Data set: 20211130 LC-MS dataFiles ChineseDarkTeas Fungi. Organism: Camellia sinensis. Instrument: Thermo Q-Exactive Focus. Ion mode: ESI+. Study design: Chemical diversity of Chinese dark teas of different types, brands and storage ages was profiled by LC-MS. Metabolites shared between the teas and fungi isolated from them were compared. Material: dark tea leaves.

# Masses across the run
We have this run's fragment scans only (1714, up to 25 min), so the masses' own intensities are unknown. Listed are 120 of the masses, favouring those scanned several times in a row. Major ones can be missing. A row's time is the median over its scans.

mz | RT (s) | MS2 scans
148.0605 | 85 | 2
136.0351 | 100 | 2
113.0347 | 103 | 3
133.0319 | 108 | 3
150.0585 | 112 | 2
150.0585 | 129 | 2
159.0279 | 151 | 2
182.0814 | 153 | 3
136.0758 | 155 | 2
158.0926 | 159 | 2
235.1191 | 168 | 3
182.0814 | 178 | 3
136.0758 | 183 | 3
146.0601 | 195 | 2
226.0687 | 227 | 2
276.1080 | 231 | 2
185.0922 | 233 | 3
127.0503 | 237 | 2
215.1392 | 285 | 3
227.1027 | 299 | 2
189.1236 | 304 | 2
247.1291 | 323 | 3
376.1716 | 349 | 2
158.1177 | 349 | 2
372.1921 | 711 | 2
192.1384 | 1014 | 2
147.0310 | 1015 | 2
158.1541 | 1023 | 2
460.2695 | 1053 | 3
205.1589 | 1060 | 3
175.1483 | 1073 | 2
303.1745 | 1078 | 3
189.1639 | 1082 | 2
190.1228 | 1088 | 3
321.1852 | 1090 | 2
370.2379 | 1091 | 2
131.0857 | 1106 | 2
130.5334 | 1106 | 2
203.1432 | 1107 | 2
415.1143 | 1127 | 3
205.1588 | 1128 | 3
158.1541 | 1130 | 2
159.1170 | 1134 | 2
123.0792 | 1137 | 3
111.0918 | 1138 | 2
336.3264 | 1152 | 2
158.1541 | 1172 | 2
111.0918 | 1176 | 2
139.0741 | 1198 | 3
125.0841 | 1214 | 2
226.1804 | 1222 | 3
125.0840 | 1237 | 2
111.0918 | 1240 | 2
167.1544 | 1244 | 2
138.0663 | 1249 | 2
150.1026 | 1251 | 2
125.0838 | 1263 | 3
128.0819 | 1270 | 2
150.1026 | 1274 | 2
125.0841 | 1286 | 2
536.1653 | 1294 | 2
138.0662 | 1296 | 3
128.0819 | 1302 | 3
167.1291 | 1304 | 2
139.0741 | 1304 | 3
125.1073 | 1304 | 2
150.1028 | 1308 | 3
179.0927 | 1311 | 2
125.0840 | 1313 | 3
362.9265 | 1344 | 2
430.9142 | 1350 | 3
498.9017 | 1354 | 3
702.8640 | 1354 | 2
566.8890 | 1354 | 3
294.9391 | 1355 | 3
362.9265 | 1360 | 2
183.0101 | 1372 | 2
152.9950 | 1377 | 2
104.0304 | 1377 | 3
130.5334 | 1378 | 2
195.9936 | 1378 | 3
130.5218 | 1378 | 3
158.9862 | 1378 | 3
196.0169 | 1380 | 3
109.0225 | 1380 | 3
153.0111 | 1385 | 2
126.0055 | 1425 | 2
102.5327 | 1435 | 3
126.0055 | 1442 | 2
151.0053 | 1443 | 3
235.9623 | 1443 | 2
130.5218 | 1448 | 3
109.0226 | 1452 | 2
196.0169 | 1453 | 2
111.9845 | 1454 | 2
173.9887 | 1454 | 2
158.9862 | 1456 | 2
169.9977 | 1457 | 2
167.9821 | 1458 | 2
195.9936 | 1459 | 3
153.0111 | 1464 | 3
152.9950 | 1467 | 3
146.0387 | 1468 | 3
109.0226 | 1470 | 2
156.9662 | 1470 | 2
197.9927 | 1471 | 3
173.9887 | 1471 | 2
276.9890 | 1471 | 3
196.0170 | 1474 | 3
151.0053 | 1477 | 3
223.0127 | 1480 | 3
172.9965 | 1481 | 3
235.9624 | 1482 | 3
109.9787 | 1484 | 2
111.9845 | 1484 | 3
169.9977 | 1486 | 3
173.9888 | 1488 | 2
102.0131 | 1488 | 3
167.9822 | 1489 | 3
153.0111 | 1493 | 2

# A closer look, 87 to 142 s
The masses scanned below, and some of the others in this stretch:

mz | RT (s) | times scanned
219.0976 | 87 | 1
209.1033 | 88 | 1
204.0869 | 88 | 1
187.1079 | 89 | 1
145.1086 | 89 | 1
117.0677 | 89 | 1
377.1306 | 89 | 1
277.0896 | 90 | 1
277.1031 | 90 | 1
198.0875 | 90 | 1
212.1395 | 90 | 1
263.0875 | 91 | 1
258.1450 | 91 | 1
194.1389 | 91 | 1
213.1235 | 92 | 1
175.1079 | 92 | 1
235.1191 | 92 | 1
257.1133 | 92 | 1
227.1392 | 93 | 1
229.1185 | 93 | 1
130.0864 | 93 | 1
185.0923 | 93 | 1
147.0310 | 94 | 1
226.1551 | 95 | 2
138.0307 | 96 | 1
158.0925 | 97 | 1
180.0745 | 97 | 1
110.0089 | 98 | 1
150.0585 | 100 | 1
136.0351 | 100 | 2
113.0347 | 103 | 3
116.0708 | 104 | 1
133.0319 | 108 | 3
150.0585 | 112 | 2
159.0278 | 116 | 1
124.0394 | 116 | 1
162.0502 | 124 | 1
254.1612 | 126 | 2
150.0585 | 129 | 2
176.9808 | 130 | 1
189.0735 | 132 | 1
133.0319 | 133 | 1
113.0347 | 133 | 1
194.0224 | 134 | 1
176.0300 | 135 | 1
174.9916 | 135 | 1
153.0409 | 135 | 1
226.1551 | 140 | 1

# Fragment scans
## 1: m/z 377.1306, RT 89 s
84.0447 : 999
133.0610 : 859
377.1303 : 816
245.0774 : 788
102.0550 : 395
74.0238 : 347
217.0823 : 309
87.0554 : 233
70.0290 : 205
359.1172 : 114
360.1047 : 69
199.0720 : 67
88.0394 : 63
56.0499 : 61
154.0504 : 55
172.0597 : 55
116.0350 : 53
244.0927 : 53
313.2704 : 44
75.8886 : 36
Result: Ion C13H21N4O9+, likely [M+H]+ of C13H20N4O9; structure open. (p = 0.95).
Fragment ions: m/z 377.1303 precursor; m/z 360.1047 C13H18N3O9+; m/z 245.0774 C9H13N2O6+; m/z 244.0927 C9H14N3O5+; m/z 217.0823 C8H13N2O5+; m/z 199.0720 C8H11N2O4+; m/z 154.0504 C7H8NO3+; m/z 133.0610 C4H9N2O3+; m/z 116.0350 C4H6NO3+; m/z 102.0550 C4H8NO2+; m/z 88.0394 C3H6NO2+; m/z 87.0554 C3H7N2O+; m/z 84.0447 C4H6NO+; m/z 74.0238 C2H4NO2+; m/z 70.0290 C3H4NO+; m/z 56.0499 C3H6N+
Candidates for C13H20N4O9 [M+H]+, with the chance of each: Asp-Glu-Asn, NC(=O)CC(NC(=O)C(CCC(=O)O)NC(=O)C(N)CC(=O)O)C(=O)O: 0.46; Glu-Asp-Asn, NC(=O)CC(NC(=O)C(CC(=O)O)NC(=O)C(N)CCC(=O)O)C(=O)O: 0.03; other: 0.51

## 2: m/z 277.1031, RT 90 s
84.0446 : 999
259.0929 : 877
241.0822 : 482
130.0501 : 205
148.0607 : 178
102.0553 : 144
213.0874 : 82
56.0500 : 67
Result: Ion C10H17N2O7+, likely [M+H]+ of C10H16N2O7; structure open. (p = 0.94).
Fragment ions: m/z 259.0929 C10H15N2O6+; m/z 241.0822 C10H13N2O5+; m/z 213.0874 C9H13N2O4+; m/z 148.0607 C5H10NO4+; m/z 130.0501 C5H8NO3+; m/z 102.0553 C4H8NO2+; m/z 84.0446 C4H6NO+; m/z 56.0500 C3H6N+
Candidates for C10H16N2O7 [M+H]+, with the chance of each: Glu-glu, NC(CCC(=O)O)C(=O)NC(CCC(=O)O)C(=O)O: 0.19; .gamma.-Glutamyl-L-glutamic Acid, NC(CCC(=O)NC(CCC(=O)O)C(=O)O)C(=O)O: 0.04; other: 0.77

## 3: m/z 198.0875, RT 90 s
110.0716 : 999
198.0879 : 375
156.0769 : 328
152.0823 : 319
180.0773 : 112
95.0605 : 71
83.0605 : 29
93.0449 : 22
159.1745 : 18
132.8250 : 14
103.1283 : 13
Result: Putatively N-Acetylhistidine (C8H11N3O3, [M+H]+): CC(=O)NC(Cc1cnc[nH]1)C(=O)O.
Fragment ions: m/z 198.0879 precursor; m/z 180.0773 C8H10N3O2+; m/z 156.0769 C6H10N3O2+; m/z 152.0823 C7H10N3O+; m/z 110.0716 C5H8N3+ histidine immonium; m/z 95.0605 C5H7N2+

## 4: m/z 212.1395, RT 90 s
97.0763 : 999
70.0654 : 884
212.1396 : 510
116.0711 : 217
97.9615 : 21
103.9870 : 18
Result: Ion C10H18N3O2+, likely [M+H]+ of C10H17N3O2; structure open. (p = 0.92). Likely class: Carboxylic acids and derivatives.
Fragment ions: m/z 212.1396 precursor; m/z 116.0711 C5H10NO2+; m/z 97.0763 C5H9N2+; m/z 70.0654 C4H8N+

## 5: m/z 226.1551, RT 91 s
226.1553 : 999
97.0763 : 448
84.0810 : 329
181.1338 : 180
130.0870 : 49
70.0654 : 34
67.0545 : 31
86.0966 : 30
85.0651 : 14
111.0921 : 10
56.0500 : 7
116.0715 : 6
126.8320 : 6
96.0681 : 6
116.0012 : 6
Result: Composition C11H20N3O2+; not identified further. (p = 0.99).
Fragment ions: m/z 226.1553 precursor; m/z 181.1338 C10H17N2O+; m/z 130.0870 C6H12NO2+; m/z 97.0763 C5H9N2+; m/z 86.0966 C5H12N+; m/z 84.0810 C5H10N+; m/z 70.0654 C4H8N+; m/z 67.0545 C5H7+

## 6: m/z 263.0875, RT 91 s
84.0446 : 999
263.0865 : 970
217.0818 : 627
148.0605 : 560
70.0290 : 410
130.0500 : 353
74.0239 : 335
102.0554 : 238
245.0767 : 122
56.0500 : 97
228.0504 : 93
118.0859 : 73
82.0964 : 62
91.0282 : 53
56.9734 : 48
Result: Ion C9H15N2O7+, likely [M+H]+ of C9H14N2O7; structure open. (p = 0.98).
Fragment ions: m/z 263.0865 precursor; m/z 245.0767 C9H13N2O6+; m/z 228.0504 C9H10NO6+; m/z 217.0818 C8H13N2O5+; m/z 148.0605 C5H10NO4+; m/z 130.0500 C5H8NO3+; m/z 118.0859 C5H12NO2+; m/z 102.0554 C4H8NO2+; m/z 84.0446 C4H6NO+; m/z 74.0239 C2H4NO2+; m/z 70.0290 C3H4NO+; m/z 56.0500 C3H6N+
Candidates for C9H14N2O7 [M+H]+, with the chance of each: beta-Asp-Glu, NC(CC(=O)NC(CCC(=O)O)C(=O)O)C(=O)O: 0.28; Asp-Glu, NC(CC(=O)O)C(=O)NC(CCC(=O)O)C(=O)O: 0.04; other: 0.68

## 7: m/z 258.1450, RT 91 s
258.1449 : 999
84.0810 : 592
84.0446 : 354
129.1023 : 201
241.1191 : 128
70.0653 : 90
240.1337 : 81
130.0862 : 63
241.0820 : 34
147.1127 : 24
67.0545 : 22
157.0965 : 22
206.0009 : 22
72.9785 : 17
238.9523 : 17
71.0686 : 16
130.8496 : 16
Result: Composition C11H20N3O4+; not identified further. (p = 1.00).
Fragment ions: m/z 258.1449 precursor; m/z 241.1191 C11H17N2O4+; m/z 147.1127 C6H15N2O2+; m/z 130.0862 C6H12NO2+; m/z 129.1023 C6H13N2O+; m/z 84.0810 C5H10N+; m/z 84.0446 C4H6NO+; m/z 70.0653 C4H8N+

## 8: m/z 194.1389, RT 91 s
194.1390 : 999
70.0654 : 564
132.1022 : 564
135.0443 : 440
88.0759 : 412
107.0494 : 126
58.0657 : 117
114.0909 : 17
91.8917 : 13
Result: Ion C8H20NO4+, likely [M+H]+ of C8H19NO4; structure open. (p = 0.99).
Fragment ions: m/z 194.1390 precursor; m/z 132.1022 C6H14NO2+; m/z 88.0759 C4H10NO+; m/z 70.0654 C4H8N+; m/z 58.0657 C3H8N+
Candidates for C8H19NO4 [M+H]+, with the chance of each: 2-[2-(2-hydroxyethoxy)ethyl-(2-hydroxyethyl)amino]ethanol, OCCOCCN(CCO)CCO: 0.16; 2-[2-[2-(2-hydroxyethoxy)ethylamino]ethoxy]ethanol, OCCOCCNCCOCCO: 0.08; other: 0.76

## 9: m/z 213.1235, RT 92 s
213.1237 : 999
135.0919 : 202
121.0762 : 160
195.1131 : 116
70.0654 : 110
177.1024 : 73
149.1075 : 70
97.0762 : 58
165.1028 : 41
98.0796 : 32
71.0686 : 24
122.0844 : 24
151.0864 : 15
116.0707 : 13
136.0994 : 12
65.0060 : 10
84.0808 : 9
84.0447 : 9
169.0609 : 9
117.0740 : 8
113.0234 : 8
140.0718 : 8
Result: Ion C10H17N2O3+, likely [M+H]+ of C10H16N2O3; structure open. (p = 0.90).
Fragment ions: m/z 213.1237 precursor; m/z 195.1131 C10H15N2O2+; m/z 177.1024 C10H13N2O+; m/z 169.0609 C7H9N2O3+; m/z 165.1028 C9H13N2O+; m/z 151.0864 C8H11N2O+; m/z 149.1075 C9H13N2+; m/z 140.0718 C7H10NO2+; m/z 135.0919 C8H11N2+; m/z 122.0844 C7H10N2+•; m/z 121.0762 C7H9N2+; m/z 116.0707 C5H10NO2+; m/z 113.0234 C5H5O3+; m/z 97.0762 C5H9N2+; m/z 84.0808 C5H10N+; m/z 84.0447 C4H6NO+; m/z 70.0654 C4H8N+
Candidates for C10H16N2O3 [M+H]+, with the chance of each: OCCc1cnc(CCO)c(CCO)n1 (in silico): 0.12; 4-(5,6-dimethylpyrazin-2-yl)butane-1,2,3-triol, Cc1ncc(CC(O)C(O)CO)nc1C: 0.06; other: 0.82

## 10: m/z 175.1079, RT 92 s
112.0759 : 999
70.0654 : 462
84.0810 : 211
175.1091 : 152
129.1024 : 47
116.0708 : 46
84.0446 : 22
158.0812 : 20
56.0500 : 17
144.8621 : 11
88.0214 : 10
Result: Composition C7H15N2O3+; not identified further. (p = 0.99).
Fragment ions: m/z 175.1091 precursor; m/z 129.1024 C6H13N2O+; m/z 116.0708 C5H10NO2+; m/z 112.0759 C6H10NO+; m/z 84.0810 C5H10N+; m/z 70.0654 C4H8N+
Candidates for C7H14N2O3 [M+H]+, with the chance of each: N-epsilon-Formyl-L-lysine, NC(CCCCNC=O)C(=O)O: 0.27; other: 0.73

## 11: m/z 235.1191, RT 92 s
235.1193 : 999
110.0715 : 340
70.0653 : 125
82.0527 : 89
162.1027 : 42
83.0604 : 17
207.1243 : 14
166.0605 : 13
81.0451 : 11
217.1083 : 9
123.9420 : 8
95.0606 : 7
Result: [M+H]+, C11H14N4O2, O=C1NC(Cc2cnc[nH]2)C(=O)N2CCCC12, Cyclo(his-pro) [level 2].
Fragment ions: m/z 235.1193 precursor; m/z 217.1083 C11H13N4O+; m/z 207.1243 C10H15N4O+; m/z 166.0605 C7H8N3O2+; m/z 162.1027 C9H12N3+; m/z 110.0715 C5H8N3+; m/z 95.0606 C5H7N2+; m/z 83.0604 C4H7N2+; m/z 81.0451 C4H5N2+; m/z 70.0653 C4H8N+

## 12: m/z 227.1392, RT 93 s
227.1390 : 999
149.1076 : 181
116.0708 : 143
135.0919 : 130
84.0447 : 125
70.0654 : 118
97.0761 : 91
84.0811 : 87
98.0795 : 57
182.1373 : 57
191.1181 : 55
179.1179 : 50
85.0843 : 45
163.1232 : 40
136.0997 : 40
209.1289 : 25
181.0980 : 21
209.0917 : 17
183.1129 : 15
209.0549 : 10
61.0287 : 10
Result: Composition C11H19N2O3+; not identified further. (p = 0.98).
Fragment ions: m/z 227.1390 precursor; m/z 209.1289 C11H17N2O2+; m/z 191.1181 C11H15N2O+; m/z 183.1129 C9H15N2O2+; m/z 181.0980 C9H13N2O2+; m/z 179.1179 C10H15N2O+; m/z 163.1232 C10H15N2+; m/z 149.1076 C9H13N2+; m/z 136.0997 C8H12N2+•; m/z 135.0919 C8H11N2+; m/z 116.0708 C5H10NO2+; m/z 97.0761 C5H9N2+; m/z 84.0811 C5H10N+; m/z 84.0447 C4H6NO+; m/z 70.0654 C4H8N+; m/z 61.0287 C2H5O2+
Candidates for C11H18N2O3 [M+H]+, with the chance of each: Cc1nc(C)c(CC(O)C(O)CO)nc1C (in silico): 0.13; other: 0.87

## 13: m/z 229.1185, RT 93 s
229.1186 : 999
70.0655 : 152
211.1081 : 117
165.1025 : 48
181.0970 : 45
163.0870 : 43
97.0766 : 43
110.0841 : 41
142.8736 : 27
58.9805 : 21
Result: Ion formula probably C10H17N2O4+. (p = 0.85).
Fragment ions: m/z 229.1186 precursor; m/z 211.1081 C10H15N2O3+; m/z 181.0970 C9H13N2O2+; m/z 165.1025 C9H13N2O+; m/z 163.0870 C9H11N2O+; m/z 97.0766 C5H9N2+; m/z 70.0655 C4H8N+

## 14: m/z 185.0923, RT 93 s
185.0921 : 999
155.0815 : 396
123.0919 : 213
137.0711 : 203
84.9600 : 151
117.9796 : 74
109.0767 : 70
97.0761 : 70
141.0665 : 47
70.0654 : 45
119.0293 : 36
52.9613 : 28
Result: Composition C8H13N2O3+; not identified further. (p = 0.93).
Fragment ions: m/z 185.0921 precursor; m/z 155.0815 C7H11N2O2+; m/z 141.0665 C6H9N2O2+; m/z 137.0711 C7H9N2O+; m/z 123.0919 C7H11N2+; m/z 109.0767 C6H9N2+; m/z 97.0761 C5H9N2+; m/z 70.0654 C4H8N+

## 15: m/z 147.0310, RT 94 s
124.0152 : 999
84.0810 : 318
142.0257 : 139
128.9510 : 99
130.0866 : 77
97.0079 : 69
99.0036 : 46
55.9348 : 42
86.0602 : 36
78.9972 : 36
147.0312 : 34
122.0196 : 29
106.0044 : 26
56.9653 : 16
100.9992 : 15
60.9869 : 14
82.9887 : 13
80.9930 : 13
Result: Unknown.

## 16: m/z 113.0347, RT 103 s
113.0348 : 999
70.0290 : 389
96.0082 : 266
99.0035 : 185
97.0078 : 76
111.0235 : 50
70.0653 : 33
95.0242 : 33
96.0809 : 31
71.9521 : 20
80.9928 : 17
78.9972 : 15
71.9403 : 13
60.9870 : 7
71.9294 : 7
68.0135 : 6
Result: Putatively Uracil (C4H4N2O2, [M+H]+): O=c1cc[nH]c(=O)[nH]1.
Fragment ions: m/z 113.0348 precursor; m/z 96.0082 C4H2NO2+; m/z 95.0242 C4H3N2O+; m/z 70.0290 C3H4NO+

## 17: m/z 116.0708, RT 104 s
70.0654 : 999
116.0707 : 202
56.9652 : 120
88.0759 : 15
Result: Ion C5H10NO2+, likely [M+H]+ of C5H9NO2; structure open. (p = 0.93).
Fragment ions: m/z 116.0707 precursor; m/z 70.0654 C4H8N+
Candidates for C5H9NO2 [M+H]+, with the chance of each: Proline, O=C(O)C1CCCN1: 0.38; Allylglycine, C=CCC(N)C(=O)O: 0.03; other: 0.59

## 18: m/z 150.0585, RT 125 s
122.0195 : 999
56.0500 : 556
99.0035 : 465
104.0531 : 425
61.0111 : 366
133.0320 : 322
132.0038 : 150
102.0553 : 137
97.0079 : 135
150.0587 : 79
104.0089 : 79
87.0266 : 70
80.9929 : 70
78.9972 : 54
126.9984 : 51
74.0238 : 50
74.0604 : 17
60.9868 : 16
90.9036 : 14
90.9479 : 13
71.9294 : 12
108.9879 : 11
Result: Composition C5H12NO2S+; not identified further. (p = 1.00).
Fragment ions: m/z 150.0587 precursor; m/z 133.0320 C5H9O2S+; m/z 104.0531 C4H10NS+; m/z 102.0553 C4H8NO2+; m/z 87.0266 C4H7S+; m/z 74.0238 C2H4NO2+; m/z 61.0111 C2H5S+; m/z 56.0500 C3H6N+

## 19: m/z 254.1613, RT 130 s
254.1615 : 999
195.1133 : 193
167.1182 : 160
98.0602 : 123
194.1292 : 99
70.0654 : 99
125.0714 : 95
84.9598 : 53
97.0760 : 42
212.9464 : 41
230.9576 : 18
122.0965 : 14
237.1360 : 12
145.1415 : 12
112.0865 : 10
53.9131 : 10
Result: Tentatively Verpacamide A, NC(N)=NCCCC1NC(=O)C2CCCN2C1=O or a related isomer (C11H19N5O2, [M+H]+). (p = 0.63).
Fragment ions: m/z 254.1615 precursor; m/z 237.1360 C11H17N4O2+; m/z 195.1133 C10H15N2O2+; m/z 194.1292 C10H16N3O+; m/z 167.1182 C9H15N2O+; m/z 125.0714 C6H9N2O+; m/z 122.0965 C8H12N+; m/z 112.0865 C5H10N3+; m/z 98.0602 C5H8NO+; m/z 97.0760 C5H9N2+; m/z 70.0654 C4H8N+

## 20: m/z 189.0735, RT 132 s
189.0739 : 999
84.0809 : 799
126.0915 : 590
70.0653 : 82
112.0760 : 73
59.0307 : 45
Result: By mass alone: 112.0760 C6H10NO+, 84.0809 C5H10N+, 70.0653 C4H8N+. Possible markers: 84.0809 (lysine or pipecolate immonium).

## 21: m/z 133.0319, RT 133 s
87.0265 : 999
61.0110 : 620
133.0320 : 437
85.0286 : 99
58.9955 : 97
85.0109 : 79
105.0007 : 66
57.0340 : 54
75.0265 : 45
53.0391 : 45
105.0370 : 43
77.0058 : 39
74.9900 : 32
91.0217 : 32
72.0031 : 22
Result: Composition C5H9O2S+; not identified further. (p = 1.00).
Fragment ions: m/z 133.0320 precursor; m/z 105.0370 C4H9OS+; m/z 105.0007 C3H5O2S+; m/z 87.0265 C4H7S+; m/z 85.0286 C4H5O2+; m/z 85.0109 C4H5S+; m/z 75.0265 C3H7S+; m/z 61.0110 C2H5S+; m/z 58.9955 C2H3S+; m/z 57.0340 C3H5O+; m/z 53.0391 C4H5+

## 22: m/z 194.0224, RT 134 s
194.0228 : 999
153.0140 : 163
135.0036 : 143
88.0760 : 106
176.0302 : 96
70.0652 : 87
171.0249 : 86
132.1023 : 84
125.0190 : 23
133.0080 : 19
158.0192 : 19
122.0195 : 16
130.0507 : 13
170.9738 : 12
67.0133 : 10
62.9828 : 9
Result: By mass alone: 70.0652 C4H8N+. Possible markers: 70.0652 (proline immonium).

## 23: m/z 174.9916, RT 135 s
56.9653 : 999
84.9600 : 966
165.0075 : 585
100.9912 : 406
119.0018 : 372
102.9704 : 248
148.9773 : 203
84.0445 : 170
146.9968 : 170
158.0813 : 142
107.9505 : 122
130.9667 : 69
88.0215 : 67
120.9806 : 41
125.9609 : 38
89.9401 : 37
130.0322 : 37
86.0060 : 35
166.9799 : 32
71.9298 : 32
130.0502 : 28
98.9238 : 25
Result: Probably not a sample metabolite as such: calcium adduct ion, CaC4H7O5+. (p = 0.93)

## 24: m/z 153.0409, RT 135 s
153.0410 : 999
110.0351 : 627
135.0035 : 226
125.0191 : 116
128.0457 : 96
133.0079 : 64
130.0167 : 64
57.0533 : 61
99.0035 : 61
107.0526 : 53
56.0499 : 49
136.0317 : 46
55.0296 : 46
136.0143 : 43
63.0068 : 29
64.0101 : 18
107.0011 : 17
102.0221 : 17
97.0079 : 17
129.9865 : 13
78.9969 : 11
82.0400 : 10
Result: Ion C5H5N4O2+, likely [M+H]+ of C5H4N4O2; structure open. (p = 0.98).
Fragment ions: m/z 153.0410 precursor; m/z 110.0351 C4H4N3O+; m/z 55.0296 C2H3N2+
Candidates for C5H4N4O2 [M+H]+, with the chance of each: Oxypurinol, O=c1nc2[nH][nH]cc-2c(=O)[nH]1: 0.06; 3-hydroxy-7H-purin-6-one, O=c1ncn(O)c2nc[nH]c12: 0.04; other: 0.90

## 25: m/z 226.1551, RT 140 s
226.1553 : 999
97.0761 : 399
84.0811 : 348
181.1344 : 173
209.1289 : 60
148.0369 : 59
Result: Ion C11H20N3O2+, likely [M+H]+ of C11H19N3O2; structure open. (p = 0.87).
Fragment ions: m/z 226.1553 precursor; m/z 209.1289 C11H17N2O2+; m/z 181.1344 C10H17N2O+; m/z 97.0761 C5H9N2+; m/z 84.0811 C5H10N+

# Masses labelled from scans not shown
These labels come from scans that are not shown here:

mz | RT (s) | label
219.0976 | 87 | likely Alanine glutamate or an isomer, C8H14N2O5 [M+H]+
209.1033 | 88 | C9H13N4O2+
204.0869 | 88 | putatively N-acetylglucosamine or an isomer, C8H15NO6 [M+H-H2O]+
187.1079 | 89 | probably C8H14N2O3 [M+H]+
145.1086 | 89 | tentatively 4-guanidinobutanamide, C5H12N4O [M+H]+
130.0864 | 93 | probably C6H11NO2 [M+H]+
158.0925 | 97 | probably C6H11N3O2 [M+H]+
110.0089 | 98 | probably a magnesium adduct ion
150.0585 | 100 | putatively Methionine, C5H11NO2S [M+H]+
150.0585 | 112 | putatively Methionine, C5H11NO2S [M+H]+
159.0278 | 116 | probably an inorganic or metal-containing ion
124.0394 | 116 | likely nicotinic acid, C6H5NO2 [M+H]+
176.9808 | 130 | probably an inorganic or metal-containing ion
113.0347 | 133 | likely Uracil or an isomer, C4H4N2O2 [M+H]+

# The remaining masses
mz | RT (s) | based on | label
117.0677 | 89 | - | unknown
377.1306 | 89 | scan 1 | probably C13H20N4O9 [M+H]+
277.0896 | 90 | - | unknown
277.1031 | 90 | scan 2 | probably C10H16N2O7 [M+H]+
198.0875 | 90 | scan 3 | putatively N-Acetylhistidine, C8H11N3O3 [M+H]+
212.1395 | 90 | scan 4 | probably C10H17N3O2 [M+H]+
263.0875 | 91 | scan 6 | probably C9H14N2O7 [M+H]+
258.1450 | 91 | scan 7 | C11H20N3O4+
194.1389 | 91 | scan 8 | probably C8H19NO4 [M+H]+
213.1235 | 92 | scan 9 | probably C10H16N2O3 [M+H]+
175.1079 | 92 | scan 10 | C7H15N2O3+
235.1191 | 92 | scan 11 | putatively Cyclo(his-pro), C11H14N4O2 [M+H]+
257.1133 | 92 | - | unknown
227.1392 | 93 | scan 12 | C11H19N2O3+
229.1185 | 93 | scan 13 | tentatively C10H17N2O4+
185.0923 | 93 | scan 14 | C8H13N2O3+
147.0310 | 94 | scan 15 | unknown
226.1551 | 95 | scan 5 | C11H20N3O2+
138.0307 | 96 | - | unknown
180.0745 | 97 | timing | probably [M+Na]+ of the molecule that gives 158.0925 (C6H11N3O2)
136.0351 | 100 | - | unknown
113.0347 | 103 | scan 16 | putatively Uracil, C4H4N2O2 [M+H]+
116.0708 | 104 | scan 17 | probably C5H9NO2 [M+H]+
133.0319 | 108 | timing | probably [M+H-NH3]+ of the molecule that gives 150.0585 (putatively Methionine)
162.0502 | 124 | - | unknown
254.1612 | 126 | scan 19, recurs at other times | tentatively Verpacamide A or an isomer, C11H19N5O2 [M+H]+ (perhaps background, or a peak's tail)
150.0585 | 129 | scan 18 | C5H12NO2S+
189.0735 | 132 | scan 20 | unknown
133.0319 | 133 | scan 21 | C5H9O2S+
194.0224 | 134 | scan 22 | unknown
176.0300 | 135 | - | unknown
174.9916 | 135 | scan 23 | probably a calcium adduct ion
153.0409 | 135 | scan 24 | probably C5H4N4O2 [M+H]+
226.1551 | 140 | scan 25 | probably C11H19N3O2 [M+H]+

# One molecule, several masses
- At 97 s, 2 masses probably come from one molecule, C6H11N3O2: 158.0925 [M+H]+ and 180.0745 [M+Na]+.
- At 112 s, 2 masses probably come from one molecule, putatively Methionine (C5H11NO2S): 150.0585 [M+H]+ and 133.0319 [M+H-NH3]+.